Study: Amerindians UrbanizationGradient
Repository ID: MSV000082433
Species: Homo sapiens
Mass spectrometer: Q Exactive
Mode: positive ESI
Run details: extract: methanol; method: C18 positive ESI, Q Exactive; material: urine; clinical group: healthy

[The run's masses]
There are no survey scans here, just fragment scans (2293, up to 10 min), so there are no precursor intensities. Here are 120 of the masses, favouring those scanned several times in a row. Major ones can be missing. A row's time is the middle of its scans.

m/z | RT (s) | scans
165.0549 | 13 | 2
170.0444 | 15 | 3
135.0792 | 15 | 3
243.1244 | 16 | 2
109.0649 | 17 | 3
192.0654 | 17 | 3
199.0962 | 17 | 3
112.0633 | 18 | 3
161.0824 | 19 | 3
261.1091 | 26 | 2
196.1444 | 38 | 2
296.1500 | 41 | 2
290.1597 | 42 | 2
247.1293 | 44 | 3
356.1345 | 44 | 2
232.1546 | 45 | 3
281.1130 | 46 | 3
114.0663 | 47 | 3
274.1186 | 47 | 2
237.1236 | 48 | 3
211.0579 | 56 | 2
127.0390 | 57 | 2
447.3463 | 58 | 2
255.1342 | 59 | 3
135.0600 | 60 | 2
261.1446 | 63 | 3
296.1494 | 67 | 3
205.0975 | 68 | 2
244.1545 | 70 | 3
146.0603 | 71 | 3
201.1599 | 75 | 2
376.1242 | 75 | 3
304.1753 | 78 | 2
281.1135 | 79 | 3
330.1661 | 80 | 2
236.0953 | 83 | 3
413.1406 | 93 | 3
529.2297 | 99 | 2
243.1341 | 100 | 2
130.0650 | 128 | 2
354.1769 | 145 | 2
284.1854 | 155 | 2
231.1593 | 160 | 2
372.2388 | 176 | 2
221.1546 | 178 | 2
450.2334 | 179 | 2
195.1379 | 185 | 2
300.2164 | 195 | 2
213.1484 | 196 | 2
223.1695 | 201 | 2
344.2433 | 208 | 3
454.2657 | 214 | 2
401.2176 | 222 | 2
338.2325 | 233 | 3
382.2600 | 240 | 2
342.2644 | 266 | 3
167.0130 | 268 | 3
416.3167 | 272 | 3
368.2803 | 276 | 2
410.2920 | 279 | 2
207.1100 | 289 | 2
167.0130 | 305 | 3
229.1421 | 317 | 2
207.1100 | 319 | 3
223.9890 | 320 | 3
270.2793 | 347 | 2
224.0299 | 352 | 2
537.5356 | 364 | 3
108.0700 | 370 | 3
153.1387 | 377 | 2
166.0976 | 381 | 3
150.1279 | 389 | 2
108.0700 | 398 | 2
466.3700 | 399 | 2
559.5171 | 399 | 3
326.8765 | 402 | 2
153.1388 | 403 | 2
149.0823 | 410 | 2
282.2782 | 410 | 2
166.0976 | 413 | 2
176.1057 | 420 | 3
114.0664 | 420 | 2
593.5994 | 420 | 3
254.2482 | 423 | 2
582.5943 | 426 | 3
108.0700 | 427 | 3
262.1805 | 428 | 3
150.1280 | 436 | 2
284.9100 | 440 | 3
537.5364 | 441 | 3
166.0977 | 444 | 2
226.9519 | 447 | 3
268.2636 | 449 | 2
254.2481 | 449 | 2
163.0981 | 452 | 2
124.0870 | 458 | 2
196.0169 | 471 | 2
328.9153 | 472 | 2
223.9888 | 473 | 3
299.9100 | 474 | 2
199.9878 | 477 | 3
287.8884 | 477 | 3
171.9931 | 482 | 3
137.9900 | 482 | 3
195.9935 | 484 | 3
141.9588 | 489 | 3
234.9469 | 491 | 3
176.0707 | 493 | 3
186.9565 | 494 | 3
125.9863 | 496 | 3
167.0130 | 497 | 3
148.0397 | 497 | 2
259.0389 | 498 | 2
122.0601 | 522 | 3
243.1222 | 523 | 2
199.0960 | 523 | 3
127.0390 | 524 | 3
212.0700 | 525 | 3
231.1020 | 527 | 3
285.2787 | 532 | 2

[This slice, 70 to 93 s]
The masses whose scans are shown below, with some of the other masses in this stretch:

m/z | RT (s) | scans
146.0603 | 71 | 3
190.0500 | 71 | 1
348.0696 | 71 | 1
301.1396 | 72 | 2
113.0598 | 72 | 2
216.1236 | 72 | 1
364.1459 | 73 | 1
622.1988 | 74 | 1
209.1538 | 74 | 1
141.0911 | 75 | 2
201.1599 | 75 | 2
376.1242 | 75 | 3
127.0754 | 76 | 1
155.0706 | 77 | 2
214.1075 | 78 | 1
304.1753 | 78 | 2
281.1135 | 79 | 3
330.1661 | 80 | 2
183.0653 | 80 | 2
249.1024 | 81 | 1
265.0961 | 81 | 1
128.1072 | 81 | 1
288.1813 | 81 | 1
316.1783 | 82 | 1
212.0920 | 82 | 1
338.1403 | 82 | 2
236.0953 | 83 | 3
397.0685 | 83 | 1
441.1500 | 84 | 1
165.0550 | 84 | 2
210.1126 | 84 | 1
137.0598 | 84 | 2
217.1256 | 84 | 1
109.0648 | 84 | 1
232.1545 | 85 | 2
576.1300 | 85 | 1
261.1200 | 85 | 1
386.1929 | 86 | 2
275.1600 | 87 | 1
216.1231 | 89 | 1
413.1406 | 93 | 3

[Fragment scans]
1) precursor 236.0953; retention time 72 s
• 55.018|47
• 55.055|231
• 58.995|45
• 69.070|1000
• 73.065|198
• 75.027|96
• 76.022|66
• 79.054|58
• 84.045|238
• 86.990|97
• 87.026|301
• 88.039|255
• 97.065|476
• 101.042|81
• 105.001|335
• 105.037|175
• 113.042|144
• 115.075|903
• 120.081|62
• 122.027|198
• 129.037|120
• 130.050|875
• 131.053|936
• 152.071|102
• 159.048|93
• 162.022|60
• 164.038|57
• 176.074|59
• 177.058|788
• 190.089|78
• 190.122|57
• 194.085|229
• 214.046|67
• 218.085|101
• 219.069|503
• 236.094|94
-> Likely formula C9H17NO4S ([M+H]+, ion C9H18NO4S+). (p = 0.99).
Annotated peaks:
  55.018 C3H3O+
  55.055 C4H7+
  58.995 C2H3S+
  69.070 C5H9+
  73.065 C4H9O+
  75.027 C3H7S+
  76.022 C2H6NS+
  79.054 C6H7+
  84.045 C4H6NO+
  86.990 C3H3OS+
  87.026 C4H7S+
  88.039 C3H6NO2+
  97.065 C6H9O+
  101.042 C5H9S+
  105.001 C3H5O2S+
  105.037 C4H9OS+
  113.042 C6H9S+
  115.075 C6H11O2+
  120.081 C8H10N+
  122.027 C3H8NO2S+
  129.037 C6H9OS+
  130.050 C5H8NO3+
  131.053 C6H11OS+
  152.071 C8H10NO2+
  159.048 C7H11O2S+
  162.022 C5H8NO3S+
  164.038 C5H10NO3S+
  176.074 C7H14NO2S+
  177.058 C7H13O3S+
  190.089 C8H16NO2S+
  194.085 C7H16NO3S+
  218.085 C9H16NO3S+
  219.069 C9H15O4S+
  236.094 C9H18NO4S+ (precursor)
Structure candidates for C9H17NO4S [M+H]+, most likely first:
  6-(2-amino-2-carboxyethyl)sulfanylhexanoic acid, NC(CSCCCCCC(=O)O)C(=O)O 0.38
  not listed 0.62

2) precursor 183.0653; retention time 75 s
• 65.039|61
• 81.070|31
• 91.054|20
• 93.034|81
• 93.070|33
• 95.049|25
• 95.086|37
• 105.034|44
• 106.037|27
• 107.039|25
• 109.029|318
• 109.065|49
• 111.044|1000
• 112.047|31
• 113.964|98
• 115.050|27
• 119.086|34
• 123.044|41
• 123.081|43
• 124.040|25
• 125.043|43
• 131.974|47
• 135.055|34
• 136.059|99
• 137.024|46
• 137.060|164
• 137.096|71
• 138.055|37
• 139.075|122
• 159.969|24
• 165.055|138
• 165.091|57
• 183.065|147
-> Composition C9H11O4+; not identified further. May be an in-source fragment. (p = 1.00).
Annotated peaks:
  65.039 C5H5+
  93.034 C6H5O+
  105.034 C7H5O+
  109.029 C6H5O2+
  109.065 C7H9O+
  111.044 C6H7O2+
  123.044 C7H7O2+
  137.024 C7H5O3+
  137.060 C8H9O2+
  139.075 C8H11O2+
  165.055 C9H9O3+
  183.065 C9H11O4+ (precursor)

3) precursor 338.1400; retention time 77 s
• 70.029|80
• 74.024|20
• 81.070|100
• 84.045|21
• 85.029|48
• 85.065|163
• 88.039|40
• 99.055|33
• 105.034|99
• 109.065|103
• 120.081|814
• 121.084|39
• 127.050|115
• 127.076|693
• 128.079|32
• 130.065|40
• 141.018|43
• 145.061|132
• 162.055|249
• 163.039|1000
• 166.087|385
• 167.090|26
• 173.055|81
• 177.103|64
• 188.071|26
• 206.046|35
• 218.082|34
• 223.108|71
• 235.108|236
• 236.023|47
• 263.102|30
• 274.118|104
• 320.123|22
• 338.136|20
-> By mass alone: 145.061 C5H9N2O3+, 127.050 C5H7N2O2+, 120.081 C8H10N+, 85.065 C5H9O+, 81.070 C6H9+, 70.029 C3H4NO+. Possible markers: 120.081 (phenylalanine immonium). Formula: undetermined. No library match.

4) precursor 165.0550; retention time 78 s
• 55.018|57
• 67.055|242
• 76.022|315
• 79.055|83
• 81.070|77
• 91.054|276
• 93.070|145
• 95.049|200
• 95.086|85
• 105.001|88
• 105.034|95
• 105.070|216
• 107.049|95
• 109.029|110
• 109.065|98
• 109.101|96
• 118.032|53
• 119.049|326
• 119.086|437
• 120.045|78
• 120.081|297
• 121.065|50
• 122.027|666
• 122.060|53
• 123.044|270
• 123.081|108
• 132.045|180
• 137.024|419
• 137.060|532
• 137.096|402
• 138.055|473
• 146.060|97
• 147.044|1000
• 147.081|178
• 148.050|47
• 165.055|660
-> Precursor loses H2O to 147.044, CO to 137.060, C2H4 to 137.024, CH2O2 to 119.049. By mass alone: 109.029 C6H5O2+, 107.049 C7H7O+, 105.070 C8H9+, 93.070 C7H9+, 91.054 C7H7+, 79.055 C6H7+, 67.055 C5H7+, 55.018 C3H3O+. Possible markers: 91.054 (benzyl or tropylium). Formula: undetermined. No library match.

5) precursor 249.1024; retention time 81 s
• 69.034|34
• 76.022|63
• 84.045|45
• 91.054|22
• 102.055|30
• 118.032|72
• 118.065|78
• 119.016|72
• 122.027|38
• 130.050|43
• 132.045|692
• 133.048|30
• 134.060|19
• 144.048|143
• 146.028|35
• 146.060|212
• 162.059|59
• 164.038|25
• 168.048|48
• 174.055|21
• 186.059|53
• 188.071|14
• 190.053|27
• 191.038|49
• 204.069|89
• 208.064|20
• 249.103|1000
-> Likely formula C16H12N2O ([M+H]+, ion C16H13N2O+). This scan alone may not settle the call. (p = 0.72).
Annotated peaks:
  69.034 C4H5O+
  84.045 C4H6NO+
  118.065 C8H8N+
  132.045 C8H6NO+
  146.060 C9H8NO+
  204.069 C14H8N2+•
  249.103 C16H13N2O+ (precursor)
Structure candidates for C16H12N2O [M+H]+, most likely first:
  2-(1H-indol-3-yl)-1,2-dihydroindol-3-one, O=C1c2ccccc2NC1c1c[nH]c2ccccc12 0.23
  3-(1H-indol-3-yl)-1,3-dihydroindol-2-one, OC1=Nc2ccccc2C1c1c[nH]c2ccccc12 (in silico) 0.03
  2-(1H-indol-3-ylmethylideneamino)benzaldehyde, O=Cc1ccccc1N=Cc1c[nH]c2ccccc12 0.03
  not listed 0.71

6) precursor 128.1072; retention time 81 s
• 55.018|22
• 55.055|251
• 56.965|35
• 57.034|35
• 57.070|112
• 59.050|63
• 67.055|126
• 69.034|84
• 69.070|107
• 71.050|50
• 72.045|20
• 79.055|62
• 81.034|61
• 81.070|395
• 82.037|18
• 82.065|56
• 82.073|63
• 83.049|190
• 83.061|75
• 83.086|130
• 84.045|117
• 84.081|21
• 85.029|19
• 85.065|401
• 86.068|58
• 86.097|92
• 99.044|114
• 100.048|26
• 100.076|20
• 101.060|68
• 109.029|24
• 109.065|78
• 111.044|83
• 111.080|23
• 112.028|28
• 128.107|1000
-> Likely formula C7H13NO ([M+H]+, ion C7H14NO+). (p = 0.73).
Annotated peaks:
  55.018 C3H3O+
  55.055 C4H7+
  57.034 C3H5O+
  57.070 C4H9+
  59.050 C3H7O+
  67.055 C5H7+
  69.034 C4H5O+
  69.070 C5H9+
  71.050 C4H7O+
  72.045 C3H6NO+
  79.055 C6H7+
  81.070 C6H9+
  82.065 C5H8N+
  83.049 C5H7O+
  83.086 C6H11+
  84.045 C4H6NO+
  84.081 C5H10N+
  85.065 C5H9O+
  86.097 C5H12N+
  100.076 C5H10NO+
  111.080 C7H11O+
  128.107 C7H14NO+ (precursor)
Structure candidates for C7H13NO [M+H]+, most likely first:
  3-quinuclidinol, OC1CN2CCC1CC2 0.11
  1-amino-5-methylhex-4-en-3-one, CC(C)=CC(=O)CCN 0.03
  not listed 0.86

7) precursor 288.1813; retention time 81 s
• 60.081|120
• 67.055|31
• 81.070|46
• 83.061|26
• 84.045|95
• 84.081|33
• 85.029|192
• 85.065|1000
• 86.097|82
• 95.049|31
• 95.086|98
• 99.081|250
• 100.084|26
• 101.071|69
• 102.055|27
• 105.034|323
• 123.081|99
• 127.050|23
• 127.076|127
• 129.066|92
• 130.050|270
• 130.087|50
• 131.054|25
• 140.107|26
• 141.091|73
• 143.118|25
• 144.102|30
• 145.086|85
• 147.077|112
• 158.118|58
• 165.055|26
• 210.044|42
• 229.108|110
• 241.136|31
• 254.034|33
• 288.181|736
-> Likely formula C14H25NO5 ([M+H]+, ion C14H26NO5+). (p = 0.88).
Annotated peaks:
  60.081 C3H10N+
  81.070 C6H9+
  84.045 C4H6NO+
  85.029 C4H5O2+
  85.065 C5H9O+
  86.097 C5H12N+
  95.086 C7H11+
  99.081 C6H11O+
  105.034 C7H5O+
  123.081 C8H11O+
  127.076 C7H11O2+
  130.050 C5H8NO3+
  130.087 C6H12NO2+
  141.091 C8H13O2+
  145.086 C7H13O3+
  158.118 C8H16NO2+
  229.108 C11H17O5+
  288.181 C14H26NO5+ (precursor)
Structure candidates for C14H25NO5 [M+H]+, most likely first:
  C[N+](C)(C)CC(CC(=O)[O-])OC(=O)CC1CCCCO1 (in silico) 0.09
  not listed 0.91

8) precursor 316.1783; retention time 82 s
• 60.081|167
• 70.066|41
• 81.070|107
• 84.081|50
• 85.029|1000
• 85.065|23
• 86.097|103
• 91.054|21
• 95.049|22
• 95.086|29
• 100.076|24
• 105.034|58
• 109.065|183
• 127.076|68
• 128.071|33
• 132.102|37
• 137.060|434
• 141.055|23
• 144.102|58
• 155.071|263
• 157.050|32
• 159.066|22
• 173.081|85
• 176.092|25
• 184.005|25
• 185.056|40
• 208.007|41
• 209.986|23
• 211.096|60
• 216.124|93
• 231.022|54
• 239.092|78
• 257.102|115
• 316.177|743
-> By mass alone: 144.102 C7H14NO2+, 127.076 C7H11O2+, 109.065 C7H9O+, 86.097 C5H12N+, 85.029 C4H5O2+, 81.070 C6H9+, 60.081 C3H10N+. Possible markers: 85.029 (the acylcarnitine marker). Formula: undetermined. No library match.

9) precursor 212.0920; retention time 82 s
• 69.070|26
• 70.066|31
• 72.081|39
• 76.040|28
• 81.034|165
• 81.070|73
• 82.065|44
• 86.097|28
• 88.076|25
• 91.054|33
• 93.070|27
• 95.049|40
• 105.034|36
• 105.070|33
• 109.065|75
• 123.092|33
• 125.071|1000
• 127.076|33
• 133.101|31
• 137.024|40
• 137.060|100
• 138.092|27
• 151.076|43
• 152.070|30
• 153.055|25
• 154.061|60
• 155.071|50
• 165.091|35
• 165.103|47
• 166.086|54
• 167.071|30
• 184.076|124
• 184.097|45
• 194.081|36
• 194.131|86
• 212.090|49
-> Tentative composition C10H14NO4+. Some main peaks are unassigned, so the spectrum may be mixed.

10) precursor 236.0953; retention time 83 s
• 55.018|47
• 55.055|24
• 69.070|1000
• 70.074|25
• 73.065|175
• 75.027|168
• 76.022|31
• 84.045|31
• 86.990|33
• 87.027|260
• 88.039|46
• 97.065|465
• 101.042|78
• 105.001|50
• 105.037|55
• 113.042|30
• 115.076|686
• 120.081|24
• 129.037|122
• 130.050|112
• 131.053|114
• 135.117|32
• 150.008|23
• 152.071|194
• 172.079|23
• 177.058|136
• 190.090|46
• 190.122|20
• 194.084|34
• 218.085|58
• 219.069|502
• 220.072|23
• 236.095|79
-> Likely formula C9H17NO4S ([M+H]+, ion C9H18NO4S+). (p = 0.98). Class: Carboxylic acids and derivatives.
Annotated peaks:
  55.018 C3H3O+
  69.070 C5H9+
  73.065 C4H9O+
  75.027 C3H7S+
  87.027 C4H7S+
  88.039 C3H6NO2+
  97.065 C6H9O+
  101.042 C5H9S+
  105.001 C3H5O2S+
  105.037 C4H9OS+
  115.076 C6H11O2+
  129.037 C6H9OS+
  130.050 C5H8NO3+
  131.053 C6H11OS+
  152.071 C8H10NO2+
  177.058 C7H13O3S+
  190.090 C8H16NO2S+
  218.085 C9H16NO3S+
  219.069 C9H15O4S+
  236.095 C9H18NO4S+ (precursor)
Structure candidates for C9H17NO4S [M+H]+, most likely first:
  6-(2-amino-2-carboxyethyl)sulfanylhexanoic acid, NC(CSCCCCCC(=O)O)C(=O)O 0.38
  not listed 0.62

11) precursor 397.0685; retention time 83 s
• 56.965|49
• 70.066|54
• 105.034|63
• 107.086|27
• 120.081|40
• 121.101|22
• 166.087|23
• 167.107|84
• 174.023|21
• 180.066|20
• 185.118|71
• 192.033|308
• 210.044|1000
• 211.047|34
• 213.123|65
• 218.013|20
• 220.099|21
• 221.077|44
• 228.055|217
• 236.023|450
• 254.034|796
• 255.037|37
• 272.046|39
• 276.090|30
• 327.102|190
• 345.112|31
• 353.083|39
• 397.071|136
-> By mass alone: 70.066 C4H8N+. Ranked ion formulas (unconfirmed): C14H18N2NaO8S+ 0.18. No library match.

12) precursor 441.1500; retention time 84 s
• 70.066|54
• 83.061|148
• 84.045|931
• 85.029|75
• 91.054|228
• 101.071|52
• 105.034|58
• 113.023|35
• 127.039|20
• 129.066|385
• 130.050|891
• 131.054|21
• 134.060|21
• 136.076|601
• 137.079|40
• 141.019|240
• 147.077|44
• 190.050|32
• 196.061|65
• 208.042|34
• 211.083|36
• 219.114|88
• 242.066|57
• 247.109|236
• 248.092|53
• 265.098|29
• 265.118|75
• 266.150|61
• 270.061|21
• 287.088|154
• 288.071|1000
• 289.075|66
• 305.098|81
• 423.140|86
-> Likely formula C19H24N2O10 ([M+H]+, ion C19H25N2O10+). (p = 0.98).
Annotated peaks:
  70.066 C4H8N+
  83.061 C4H7N2+
  84.045 C4H6NO+
  85.029 C4H5O2+
  91.054 C7H7+
  101.071 C4H9N2O+
  105.034 C7H5O+
  129.066 C5H9N2O2+
  130.050 C5H8NO3+
  136.076 C8H10NO+
  141.019 C6H5O4+
  147.077 C5H11N2O3+
  196.061 C9H10NO4+
  219.114 C12H15N2O2+
  242.066 C10H12NO6+
  247.109 C13H15N2O3+
  248.092 C13H14NO4+
  265.118 C13H17N2O4+
  287.088 C11H15N2O7+
  288.071 C11H14NO8+
  305.098 C11H17N2O8+
  423.140 C19H23N2O9+
Structure candidates for C19H24N2O10 [M+H]+, most likely first:
  NC(=O)CCC(NC(=O)Cc1ccccc1)C(=O)OC1OC(C(=O)O)C(O)C(O)C1O (in silico) 0.13
  not listed 0.87

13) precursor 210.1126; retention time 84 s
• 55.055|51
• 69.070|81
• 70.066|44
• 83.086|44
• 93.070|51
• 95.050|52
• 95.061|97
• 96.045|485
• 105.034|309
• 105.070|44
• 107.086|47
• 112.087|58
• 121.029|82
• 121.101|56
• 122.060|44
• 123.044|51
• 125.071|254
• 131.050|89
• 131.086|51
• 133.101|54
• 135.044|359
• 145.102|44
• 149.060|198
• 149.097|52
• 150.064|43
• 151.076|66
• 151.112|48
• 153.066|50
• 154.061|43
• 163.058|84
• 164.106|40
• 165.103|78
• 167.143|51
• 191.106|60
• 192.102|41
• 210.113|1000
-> Composition C11H16NO3+; not identified further. (p = 0.99).
Annotated peaks:
  55.055 C4H7+
  69.070 C5H9+
  70.066 C4H8N+
  83.086 C6H11+
  93.070 C7H9+
  95.050 C6H7O+
  96.045 C5H6NO+
  105.034 C7H5O+
  105.070 C8H9+
  107.086 C8H11+
  121.029 C7H5O2+
  121.101 C9H13+
  122.060 C7H8NO+
  123.044 C7H7O2+
  131.050 C9H7O+
  131.086 C10H11+
  133.101 C10H13+
  135.044 C8H7O2+
  149.060 C9H9O2+
  149.097 C10H13O+
  151.076 C9H11O2+
  151.112 C10H15O+
  192.102 C11H14NO2+
  210.113 C11H16NO3+ (precursor)

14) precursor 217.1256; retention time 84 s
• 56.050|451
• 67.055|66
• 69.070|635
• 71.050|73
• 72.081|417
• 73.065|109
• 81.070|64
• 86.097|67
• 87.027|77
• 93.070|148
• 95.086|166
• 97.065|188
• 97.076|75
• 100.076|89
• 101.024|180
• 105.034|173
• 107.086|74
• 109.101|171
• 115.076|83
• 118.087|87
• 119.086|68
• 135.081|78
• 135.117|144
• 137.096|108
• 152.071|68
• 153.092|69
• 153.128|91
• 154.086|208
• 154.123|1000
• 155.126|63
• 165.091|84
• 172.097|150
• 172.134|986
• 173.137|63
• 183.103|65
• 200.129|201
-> By mass alone: 153.128 C10H17O+, 118.087 C5H12NO2+, 115.076 C6H11O2+, 109.101 C8H13+, 97.065 C6H9O+, 95.086 C7H11+, 81.070 C6H9+, 73.065 C4H9O+, 71.050 C4H7O+, 69.070 C5H9+, 67.055 C5H7+. Formula: undetermined. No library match.

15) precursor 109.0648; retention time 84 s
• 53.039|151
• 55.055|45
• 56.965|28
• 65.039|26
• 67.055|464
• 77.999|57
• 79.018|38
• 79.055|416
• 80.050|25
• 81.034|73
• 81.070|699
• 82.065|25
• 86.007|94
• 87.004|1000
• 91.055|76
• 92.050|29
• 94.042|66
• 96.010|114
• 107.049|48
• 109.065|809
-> Composition C7H9O+; not identified further. (p = 1.00).
Annotated peaks:
  53.039 C4H5+
  55.055 C4H7+
  67.055 C5H7+
  79.055 C6H7+
  81.034 C5H5O+
  81.070 C6H9+
  91.055 C7H7+
  109.065 C7H9O+ (precursor)

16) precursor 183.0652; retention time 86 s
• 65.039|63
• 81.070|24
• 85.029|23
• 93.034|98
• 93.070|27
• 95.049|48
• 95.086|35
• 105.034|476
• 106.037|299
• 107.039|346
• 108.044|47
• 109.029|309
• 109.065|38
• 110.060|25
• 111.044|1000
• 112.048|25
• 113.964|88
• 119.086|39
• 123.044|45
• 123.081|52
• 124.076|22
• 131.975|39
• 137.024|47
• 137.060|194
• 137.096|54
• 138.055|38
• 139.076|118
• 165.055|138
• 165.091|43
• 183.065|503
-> Composition C9H11O4+; not identified further. May be an in-source fragment. (p = 1.00).
Annotated peaks:
  65.039 C5H5+
  93.034 C6H5O+
  95.049 C6H7O+
  105.034 C7H5O+
  109.029 C6H5O2+
  111.044 C6H7O2+
  123.044 C7H7O2+
  137.024 C7H5O3+
  137.060 C8H9O2+
  139.076 C8H11O2+
  165.055 C9H9O3+
  183.065 C9H11O4+ (precursor)

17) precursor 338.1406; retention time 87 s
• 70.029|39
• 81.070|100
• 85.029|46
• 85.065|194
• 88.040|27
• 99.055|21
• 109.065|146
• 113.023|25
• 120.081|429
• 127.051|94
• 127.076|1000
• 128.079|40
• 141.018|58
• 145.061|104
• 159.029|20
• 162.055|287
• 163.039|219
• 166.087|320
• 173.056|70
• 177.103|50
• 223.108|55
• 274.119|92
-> By mass alone: 127.051 C5H7N2O2+, 120.081 C8H10N+, 109.065 C7H9O+, 85.065 C5H9O+, 81.070 C6H9+. Possible markers: 120.081 (phenylalanine immonium). Formula: undetermined. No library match.

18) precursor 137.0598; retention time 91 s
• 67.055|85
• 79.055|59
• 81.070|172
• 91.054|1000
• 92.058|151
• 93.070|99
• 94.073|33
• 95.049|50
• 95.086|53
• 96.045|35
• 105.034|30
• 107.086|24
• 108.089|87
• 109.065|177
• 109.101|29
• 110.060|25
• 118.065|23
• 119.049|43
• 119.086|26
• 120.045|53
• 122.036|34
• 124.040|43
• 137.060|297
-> Composition C8H9O2+; not identified further. (p = 1.00).
Annotated peaks:
  67.055 C5H7+
  79.055 C6H7+
  81.070 C6H9+
  91.054 C7H7+
  93.070 C7H9+
  95.049 C6H7O+
  109.065 C7H9O+
  119.049 C8H7O+
  137.060 C8H9O2+ (precursor)

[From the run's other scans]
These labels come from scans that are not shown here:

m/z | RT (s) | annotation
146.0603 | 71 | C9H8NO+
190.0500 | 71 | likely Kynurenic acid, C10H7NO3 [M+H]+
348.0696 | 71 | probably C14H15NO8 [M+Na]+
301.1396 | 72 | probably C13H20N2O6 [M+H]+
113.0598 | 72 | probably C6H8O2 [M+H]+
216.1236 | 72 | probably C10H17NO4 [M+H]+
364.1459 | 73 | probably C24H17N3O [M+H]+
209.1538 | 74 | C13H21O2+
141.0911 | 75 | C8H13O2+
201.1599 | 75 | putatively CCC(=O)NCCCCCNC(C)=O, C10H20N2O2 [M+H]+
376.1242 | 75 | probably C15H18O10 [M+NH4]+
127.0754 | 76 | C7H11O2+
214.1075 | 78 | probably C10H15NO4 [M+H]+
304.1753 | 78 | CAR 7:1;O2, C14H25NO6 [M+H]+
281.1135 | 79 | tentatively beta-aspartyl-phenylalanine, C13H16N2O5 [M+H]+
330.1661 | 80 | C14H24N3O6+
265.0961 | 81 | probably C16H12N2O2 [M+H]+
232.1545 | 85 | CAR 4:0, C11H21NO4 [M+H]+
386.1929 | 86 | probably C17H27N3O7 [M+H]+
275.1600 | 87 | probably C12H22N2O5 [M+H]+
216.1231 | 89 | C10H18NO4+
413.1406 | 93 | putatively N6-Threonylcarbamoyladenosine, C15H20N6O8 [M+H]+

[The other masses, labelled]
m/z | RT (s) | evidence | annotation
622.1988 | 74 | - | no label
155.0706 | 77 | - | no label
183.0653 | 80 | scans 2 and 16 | C9H11O4+
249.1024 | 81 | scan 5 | probably C16H12N2O [M+H]+
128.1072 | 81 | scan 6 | probably C7H13NO [M+H]+
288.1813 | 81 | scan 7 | probably C14H25NO5 [M+H]+
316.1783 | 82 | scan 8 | no label
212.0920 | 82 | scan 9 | tentatively C10H14NO4+ (the spectrum may be mixed)
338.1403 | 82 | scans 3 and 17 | no label
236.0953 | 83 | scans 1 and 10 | probably C9H17NO4S [M+H]+
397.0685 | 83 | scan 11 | no label
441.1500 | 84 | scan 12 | probably C19H24N2O10 [M+H]+
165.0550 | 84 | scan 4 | no label
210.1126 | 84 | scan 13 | C11H16NO3+
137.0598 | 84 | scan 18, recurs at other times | C8H9O2+ (perhaps background, or a peak's tail)
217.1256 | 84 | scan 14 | no label
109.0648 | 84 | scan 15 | C7H9O+
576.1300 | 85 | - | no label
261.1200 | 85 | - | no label